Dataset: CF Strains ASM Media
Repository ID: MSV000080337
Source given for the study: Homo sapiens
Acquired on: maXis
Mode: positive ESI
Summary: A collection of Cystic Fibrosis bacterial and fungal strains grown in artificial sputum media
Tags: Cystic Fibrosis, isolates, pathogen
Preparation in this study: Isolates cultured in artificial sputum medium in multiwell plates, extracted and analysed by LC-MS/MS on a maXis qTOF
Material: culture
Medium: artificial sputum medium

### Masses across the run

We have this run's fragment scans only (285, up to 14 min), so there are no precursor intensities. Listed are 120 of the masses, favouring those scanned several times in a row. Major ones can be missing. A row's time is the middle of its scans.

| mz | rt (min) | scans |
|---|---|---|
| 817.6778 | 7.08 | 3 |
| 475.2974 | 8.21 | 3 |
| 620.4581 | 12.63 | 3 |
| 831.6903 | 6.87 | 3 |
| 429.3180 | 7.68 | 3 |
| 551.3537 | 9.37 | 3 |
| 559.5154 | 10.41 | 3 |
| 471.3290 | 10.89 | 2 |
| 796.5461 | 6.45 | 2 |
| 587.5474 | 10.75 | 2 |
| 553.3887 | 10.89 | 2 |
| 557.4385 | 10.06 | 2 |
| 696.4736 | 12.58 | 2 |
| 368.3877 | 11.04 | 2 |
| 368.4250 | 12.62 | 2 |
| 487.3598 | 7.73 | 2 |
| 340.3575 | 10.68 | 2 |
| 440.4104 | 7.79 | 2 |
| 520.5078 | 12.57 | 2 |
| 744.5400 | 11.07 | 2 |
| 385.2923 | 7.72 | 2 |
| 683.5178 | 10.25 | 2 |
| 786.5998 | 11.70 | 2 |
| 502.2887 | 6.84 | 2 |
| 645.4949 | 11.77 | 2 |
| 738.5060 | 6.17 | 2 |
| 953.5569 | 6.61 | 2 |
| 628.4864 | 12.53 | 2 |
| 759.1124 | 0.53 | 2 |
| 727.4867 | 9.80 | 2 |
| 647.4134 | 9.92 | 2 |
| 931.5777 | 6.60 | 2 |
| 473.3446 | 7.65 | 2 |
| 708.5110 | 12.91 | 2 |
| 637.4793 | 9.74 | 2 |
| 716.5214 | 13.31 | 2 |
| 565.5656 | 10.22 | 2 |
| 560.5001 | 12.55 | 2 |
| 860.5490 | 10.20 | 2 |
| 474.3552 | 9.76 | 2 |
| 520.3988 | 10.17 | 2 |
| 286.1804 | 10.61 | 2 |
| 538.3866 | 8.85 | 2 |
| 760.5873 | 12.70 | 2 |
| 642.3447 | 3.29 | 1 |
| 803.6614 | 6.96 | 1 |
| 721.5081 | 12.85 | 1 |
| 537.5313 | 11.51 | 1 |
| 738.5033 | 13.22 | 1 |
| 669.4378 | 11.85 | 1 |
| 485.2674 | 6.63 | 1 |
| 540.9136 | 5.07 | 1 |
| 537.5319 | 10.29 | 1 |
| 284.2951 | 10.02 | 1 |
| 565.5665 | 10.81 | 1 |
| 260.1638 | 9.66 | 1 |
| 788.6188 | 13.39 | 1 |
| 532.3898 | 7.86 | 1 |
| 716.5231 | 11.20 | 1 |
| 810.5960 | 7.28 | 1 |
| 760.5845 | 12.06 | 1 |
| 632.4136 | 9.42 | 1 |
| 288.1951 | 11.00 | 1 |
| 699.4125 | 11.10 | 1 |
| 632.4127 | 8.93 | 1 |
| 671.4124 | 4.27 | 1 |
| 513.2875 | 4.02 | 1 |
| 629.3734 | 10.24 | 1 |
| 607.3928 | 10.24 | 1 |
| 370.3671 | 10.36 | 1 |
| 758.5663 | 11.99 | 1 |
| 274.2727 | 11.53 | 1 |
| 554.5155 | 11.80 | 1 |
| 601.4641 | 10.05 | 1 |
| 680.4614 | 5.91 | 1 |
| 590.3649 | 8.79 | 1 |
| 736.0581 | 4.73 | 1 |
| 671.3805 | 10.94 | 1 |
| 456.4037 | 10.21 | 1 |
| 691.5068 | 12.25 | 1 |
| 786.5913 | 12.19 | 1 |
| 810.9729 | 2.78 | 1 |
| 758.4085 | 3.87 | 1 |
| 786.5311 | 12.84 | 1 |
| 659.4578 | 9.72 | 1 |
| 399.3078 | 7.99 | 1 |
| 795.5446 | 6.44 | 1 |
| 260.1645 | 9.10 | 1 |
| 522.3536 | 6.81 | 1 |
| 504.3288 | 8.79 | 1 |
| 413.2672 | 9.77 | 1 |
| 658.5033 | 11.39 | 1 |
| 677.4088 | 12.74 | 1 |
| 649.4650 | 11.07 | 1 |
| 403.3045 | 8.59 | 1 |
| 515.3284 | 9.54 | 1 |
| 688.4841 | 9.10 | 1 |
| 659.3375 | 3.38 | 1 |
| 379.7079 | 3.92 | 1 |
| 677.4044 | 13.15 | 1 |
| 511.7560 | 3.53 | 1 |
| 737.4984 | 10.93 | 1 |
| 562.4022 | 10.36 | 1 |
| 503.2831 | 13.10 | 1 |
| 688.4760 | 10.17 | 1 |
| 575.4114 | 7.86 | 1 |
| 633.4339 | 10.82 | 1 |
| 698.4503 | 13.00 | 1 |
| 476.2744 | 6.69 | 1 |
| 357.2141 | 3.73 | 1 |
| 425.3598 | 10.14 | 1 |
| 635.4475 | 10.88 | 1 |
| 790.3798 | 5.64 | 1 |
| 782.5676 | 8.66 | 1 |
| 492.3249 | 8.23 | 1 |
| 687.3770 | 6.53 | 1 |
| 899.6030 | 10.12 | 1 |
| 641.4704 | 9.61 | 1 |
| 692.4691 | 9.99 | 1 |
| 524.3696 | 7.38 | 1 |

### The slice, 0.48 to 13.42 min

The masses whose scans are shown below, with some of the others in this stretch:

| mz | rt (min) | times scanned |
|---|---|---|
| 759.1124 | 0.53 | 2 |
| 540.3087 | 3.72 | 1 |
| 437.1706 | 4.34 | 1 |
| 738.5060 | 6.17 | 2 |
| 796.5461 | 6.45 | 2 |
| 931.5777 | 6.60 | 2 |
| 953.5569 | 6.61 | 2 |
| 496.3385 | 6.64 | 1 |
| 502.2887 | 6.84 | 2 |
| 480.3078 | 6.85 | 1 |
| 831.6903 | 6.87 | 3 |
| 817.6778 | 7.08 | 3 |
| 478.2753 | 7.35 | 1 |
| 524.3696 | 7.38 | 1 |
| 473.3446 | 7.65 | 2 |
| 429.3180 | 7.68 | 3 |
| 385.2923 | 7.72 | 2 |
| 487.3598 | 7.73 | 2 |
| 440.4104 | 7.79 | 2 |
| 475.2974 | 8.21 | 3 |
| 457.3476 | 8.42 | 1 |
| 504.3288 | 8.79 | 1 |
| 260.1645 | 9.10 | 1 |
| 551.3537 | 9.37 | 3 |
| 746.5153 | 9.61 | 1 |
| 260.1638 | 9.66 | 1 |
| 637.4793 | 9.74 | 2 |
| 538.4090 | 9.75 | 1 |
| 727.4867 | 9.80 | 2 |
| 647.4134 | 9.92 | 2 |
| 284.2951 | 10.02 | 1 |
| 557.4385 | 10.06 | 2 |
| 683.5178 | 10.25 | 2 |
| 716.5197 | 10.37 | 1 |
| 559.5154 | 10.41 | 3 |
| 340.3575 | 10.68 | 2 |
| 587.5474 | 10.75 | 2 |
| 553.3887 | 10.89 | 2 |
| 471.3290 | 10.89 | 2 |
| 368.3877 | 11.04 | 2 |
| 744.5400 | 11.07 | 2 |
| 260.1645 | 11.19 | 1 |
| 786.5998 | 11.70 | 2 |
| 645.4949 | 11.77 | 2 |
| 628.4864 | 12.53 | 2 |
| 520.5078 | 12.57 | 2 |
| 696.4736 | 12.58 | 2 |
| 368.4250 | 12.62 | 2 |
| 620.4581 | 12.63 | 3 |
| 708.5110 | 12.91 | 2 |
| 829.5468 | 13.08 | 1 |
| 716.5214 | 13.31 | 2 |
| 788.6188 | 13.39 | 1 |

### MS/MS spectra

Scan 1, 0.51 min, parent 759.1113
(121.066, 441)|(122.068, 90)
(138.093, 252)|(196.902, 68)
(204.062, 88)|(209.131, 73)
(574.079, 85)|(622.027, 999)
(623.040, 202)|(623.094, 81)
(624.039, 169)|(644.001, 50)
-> Small ions: 138.093 C8H12NO+, 121.066 C8H9O+.

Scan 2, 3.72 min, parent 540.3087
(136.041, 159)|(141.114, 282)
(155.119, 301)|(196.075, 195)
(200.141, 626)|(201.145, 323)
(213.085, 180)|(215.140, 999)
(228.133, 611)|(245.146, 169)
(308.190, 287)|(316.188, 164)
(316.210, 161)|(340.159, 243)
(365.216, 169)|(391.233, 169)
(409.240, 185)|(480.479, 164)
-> Small ions: 155.119 C8H15N2O+.

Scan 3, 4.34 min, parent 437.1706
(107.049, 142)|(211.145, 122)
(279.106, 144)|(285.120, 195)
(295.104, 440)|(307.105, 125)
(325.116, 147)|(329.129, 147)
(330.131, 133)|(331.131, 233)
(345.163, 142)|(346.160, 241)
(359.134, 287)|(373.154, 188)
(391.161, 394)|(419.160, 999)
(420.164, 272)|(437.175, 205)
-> Losses from the precursor: H2O to 419.160, CH2O2 + H2O to 373.154. Fragment formulas: 419.160 C24H23N2O5+, 373.154 C23H21N2O3+. Tentative composition C24H25N2O6+.

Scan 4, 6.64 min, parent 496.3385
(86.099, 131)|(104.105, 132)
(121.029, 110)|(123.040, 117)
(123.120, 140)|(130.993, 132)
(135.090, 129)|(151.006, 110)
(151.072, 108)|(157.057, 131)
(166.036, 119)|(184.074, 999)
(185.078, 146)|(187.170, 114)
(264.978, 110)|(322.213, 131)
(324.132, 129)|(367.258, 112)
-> Fragment formulas: 367.258 C18H40O5P+, 322.213 C15H33NO4P+, 187.170 C11H23O2+, 184.074 C5H15NO4P+. The ion is C24H51NO7P+.

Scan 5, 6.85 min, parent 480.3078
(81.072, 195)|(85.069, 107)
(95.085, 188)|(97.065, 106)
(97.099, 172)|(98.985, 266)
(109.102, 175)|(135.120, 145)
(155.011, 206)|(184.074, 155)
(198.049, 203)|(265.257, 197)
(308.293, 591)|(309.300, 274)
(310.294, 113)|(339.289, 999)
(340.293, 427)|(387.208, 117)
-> Fragment formulas: 339.289 C21H39O3+, 308.293 C20H38NO+, 155.011 C3H8O5P+, 109.102 C8H13+, 98.985 H4O4P+, 95.085 C7H11+. The ion is C23H47NO7P+. Class: Glycerophospholipids.

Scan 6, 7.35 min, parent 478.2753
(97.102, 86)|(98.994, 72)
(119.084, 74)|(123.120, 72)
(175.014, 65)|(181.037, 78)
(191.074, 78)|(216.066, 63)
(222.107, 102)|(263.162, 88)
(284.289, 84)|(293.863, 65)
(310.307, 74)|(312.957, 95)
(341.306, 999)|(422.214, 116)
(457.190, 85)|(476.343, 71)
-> Losses from the precursor: C4H8 to 422.214. Small ions: 97.102 C7H13+.

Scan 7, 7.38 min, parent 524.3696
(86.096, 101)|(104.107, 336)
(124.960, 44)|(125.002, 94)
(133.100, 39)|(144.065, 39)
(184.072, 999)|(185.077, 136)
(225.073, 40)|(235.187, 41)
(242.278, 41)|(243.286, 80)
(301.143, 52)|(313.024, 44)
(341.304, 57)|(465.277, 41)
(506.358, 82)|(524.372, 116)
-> Fragments are those of a lysophosphatidylcholine. Mass fits LPC 18:0, C26H54NO7P, as [M+H]+.

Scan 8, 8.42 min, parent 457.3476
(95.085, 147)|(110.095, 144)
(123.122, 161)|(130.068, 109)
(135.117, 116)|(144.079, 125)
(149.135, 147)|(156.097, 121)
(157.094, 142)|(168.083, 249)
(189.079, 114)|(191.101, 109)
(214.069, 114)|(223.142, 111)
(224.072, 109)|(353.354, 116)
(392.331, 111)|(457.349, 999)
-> Small ions: 135.117 C10H15+.

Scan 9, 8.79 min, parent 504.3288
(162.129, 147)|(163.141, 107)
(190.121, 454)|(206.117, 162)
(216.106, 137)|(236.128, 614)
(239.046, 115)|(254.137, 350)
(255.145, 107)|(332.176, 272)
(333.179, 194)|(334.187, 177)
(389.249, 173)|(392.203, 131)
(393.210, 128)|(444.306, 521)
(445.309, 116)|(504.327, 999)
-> Losses from the precursor: C2H4O2 to 444.306. Small ions: 162.129 C11H16N+.

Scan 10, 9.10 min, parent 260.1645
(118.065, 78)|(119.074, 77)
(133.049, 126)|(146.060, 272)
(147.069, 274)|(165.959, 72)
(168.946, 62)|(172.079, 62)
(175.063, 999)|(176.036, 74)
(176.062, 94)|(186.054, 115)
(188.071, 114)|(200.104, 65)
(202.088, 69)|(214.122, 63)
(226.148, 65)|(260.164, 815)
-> Ion C16H22NO2+, likely [M+H]+ of C16H21NO2; structure open. Class: Quinolines and derivatives.
Possible structures for C16H21NO2 [M+H]+ (probability): 2-heptyl-3-hydroxy-4(1H)-Quinolone, CCCCCCCc1nc2ccccc2c(O)c1O 21%; none of these 79%

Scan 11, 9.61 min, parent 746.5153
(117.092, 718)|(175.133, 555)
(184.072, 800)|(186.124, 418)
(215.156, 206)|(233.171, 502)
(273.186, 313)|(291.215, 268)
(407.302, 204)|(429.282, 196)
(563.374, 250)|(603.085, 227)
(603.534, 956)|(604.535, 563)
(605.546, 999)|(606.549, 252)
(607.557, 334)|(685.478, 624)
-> Assigned product ions: 603.534 C39H71O4+, 184.072 C5H15NO4P+. Level 4: C43H73NO7P+.

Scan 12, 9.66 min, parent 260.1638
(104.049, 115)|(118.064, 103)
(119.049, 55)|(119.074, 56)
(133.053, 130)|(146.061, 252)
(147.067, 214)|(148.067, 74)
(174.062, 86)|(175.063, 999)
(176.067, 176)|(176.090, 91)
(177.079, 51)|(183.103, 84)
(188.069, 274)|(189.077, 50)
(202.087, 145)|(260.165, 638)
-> [M+H]+ of C16H21NO2. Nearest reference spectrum 2-heptyl-3-hydroxy-4(1H)-Quinolone, CCCCCCCc1[nH]c2ccccc2c(=O)c1O; the fit is partial, so an isomer is as likely. (Quinolines and derivatives)

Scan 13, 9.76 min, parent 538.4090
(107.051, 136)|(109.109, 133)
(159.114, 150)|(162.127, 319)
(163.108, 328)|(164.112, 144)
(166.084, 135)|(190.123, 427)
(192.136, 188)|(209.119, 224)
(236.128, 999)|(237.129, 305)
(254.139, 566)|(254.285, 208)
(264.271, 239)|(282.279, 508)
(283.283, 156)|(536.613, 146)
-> Tentative composition C31H56NO6+. This ion alone may not settle the call.

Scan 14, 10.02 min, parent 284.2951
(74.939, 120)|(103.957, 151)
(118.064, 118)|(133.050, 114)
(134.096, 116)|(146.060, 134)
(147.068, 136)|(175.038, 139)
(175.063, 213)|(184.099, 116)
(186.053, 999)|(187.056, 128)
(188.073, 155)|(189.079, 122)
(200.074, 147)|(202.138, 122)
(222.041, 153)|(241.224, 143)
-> Tentative composition C18H38NO+. Some main peaks are unassigned, so the spectrum may be mixed.

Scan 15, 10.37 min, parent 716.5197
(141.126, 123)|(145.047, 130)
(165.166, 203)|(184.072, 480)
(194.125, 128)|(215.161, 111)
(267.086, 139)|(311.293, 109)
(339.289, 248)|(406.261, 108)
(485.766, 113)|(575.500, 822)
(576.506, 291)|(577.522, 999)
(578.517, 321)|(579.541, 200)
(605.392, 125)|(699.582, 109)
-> Losses from the precursor: C2H8NO4P to 575.500. Assigned product ions: 578.517 C36H68NO4+, 577.522 C37H69O4+, 339.289 C21H39O3+, 184.072 C5H15NO4P+. Tentative composition C39H75NO8P+.

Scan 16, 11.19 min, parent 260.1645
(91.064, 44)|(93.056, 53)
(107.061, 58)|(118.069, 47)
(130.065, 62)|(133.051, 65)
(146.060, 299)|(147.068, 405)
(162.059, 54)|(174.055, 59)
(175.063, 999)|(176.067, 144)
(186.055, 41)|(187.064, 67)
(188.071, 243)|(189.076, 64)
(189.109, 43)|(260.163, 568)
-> Peaks explained: 188.071 C11H10NO2+, 174.055 C10H8NO2+, 146.060 C9H8NO+, 130.065 C9H8N+. Ion C16H22NO2+, likely [M+H]+ of C16H21NO2; structure open.
Possible structures for C16H21NO2 [M+H]+ (probability): 2-heptyl-3-hydroxy-4(1H)-Quinolone, CCCCCCCc1nc2ccccc2c(O)c1O 18%; none of these 82%

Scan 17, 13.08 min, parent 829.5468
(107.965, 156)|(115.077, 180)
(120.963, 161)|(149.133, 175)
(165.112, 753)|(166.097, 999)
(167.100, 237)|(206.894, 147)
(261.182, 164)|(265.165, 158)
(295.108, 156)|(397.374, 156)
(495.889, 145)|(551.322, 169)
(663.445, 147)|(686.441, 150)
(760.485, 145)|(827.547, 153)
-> Small ions: 149.133 C11H17+, 115.077 C6H11O2+.

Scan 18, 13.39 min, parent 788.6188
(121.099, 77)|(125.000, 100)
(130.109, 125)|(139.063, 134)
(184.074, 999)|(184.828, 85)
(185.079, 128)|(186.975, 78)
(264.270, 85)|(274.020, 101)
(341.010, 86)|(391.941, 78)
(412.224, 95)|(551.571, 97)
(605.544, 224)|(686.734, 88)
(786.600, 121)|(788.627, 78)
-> The ion is C44H87NO8P+.

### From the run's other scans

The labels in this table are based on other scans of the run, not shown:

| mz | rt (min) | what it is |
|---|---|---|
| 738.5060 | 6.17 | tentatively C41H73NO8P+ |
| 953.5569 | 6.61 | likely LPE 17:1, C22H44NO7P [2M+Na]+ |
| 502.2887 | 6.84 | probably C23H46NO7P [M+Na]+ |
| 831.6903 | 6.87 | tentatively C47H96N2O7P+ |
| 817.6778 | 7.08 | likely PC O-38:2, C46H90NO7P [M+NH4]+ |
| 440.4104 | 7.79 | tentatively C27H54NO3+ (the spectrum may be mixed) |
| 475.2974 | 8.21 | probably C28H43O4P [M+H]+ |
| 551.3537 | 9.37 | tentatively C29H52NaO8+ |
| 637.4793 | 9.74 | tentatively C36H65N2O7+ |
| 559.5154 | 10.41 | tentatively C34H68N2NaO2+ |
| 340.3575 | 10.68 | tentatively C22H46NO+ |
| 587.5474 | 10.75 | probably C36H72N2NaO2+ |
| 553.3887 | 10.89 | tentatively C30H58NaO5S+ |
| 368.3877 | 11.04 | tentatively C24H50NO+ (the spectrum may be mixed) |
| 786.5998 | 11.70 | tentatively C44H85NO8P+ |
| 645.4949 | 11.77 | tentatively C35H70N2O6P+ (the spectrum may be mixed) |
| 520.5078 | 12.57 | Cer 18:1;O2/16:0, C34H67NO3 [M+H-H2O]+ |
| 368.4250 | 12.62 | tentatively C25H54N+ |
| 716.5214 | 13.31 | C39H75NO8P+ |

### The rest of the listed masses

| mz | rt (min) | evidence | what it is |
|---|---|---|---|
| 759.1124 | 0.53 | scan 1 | unassigned |
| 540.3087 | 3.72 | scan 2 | unassigned |
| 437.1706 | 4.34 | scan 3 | tentatively C24H25N2O6+ |
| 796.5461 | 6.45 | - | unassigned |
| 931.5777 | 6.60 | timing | probably [2M+H]+ of the molecule that gives 953.5569 (likely LPE 17:1) |
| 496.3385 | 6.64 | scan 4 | C24H51NO7P+ |
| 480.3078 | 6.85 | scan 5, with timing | probably [M+H]+ of the molecule that gives 502.2887 (C23H46NO7P) |
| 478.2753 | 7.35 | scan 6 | unassigned |
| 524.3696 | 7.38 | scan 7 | LPC 18:0, C26H54NO7P [M+H]+ |
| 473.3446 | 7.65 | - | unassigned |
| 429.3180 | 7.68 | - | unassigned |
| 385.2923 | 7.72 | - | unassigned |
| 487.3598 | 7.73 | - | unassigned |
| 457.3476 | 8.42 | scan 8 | unassigned |
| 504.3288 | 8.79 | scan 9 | unassigned |
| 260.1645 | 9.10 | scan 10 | probably C16H21NO2 [M+H]+ |
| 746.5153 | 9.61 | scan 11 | C43H73NO7P+ |
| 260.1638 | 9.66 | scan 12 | tentatively 2-heptyl-3-hydroxy-4(1H)-Quinolone or an isomer, C16H21NO2 [M+H]+ |
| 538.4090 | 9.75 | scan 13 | tentatively C31H56NO6+ |
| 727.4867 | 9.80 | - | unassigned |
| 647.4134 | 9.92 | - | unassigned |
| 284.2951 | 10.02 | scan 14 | tentatively C18H38NO+ (the spectrum may be mixed) |
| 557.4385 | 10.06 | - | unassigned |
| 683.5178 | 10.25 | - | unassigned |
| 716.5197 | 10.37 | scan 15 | tentatively C39H75NO8P+ |
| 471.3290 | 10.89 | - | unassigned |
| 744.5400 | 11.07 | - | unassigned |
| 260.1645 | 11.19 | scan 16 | probably C16H21NO2 [M+H]+ |
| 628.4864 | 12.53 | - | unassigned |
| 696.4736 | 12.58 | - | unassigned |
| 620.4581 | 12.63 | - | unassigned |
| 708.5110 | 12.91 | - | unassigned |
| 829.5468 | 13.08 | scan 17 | unassigned |
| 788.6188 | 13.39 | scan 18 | C44H87NO8P+ |

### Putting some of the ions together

- At 6.61 min, 2 masses probably come from one molecule, likely LPE 17:1 (C22H44NO7P): 953.5569 [2M+Na]+ and 931.5777 [2M+H]+.
- At 6.84 min, 2 masses probably come from one molecule, C23H46NO7P: 502.2887 [M+Na]+ and 480.3078 [M+H]+.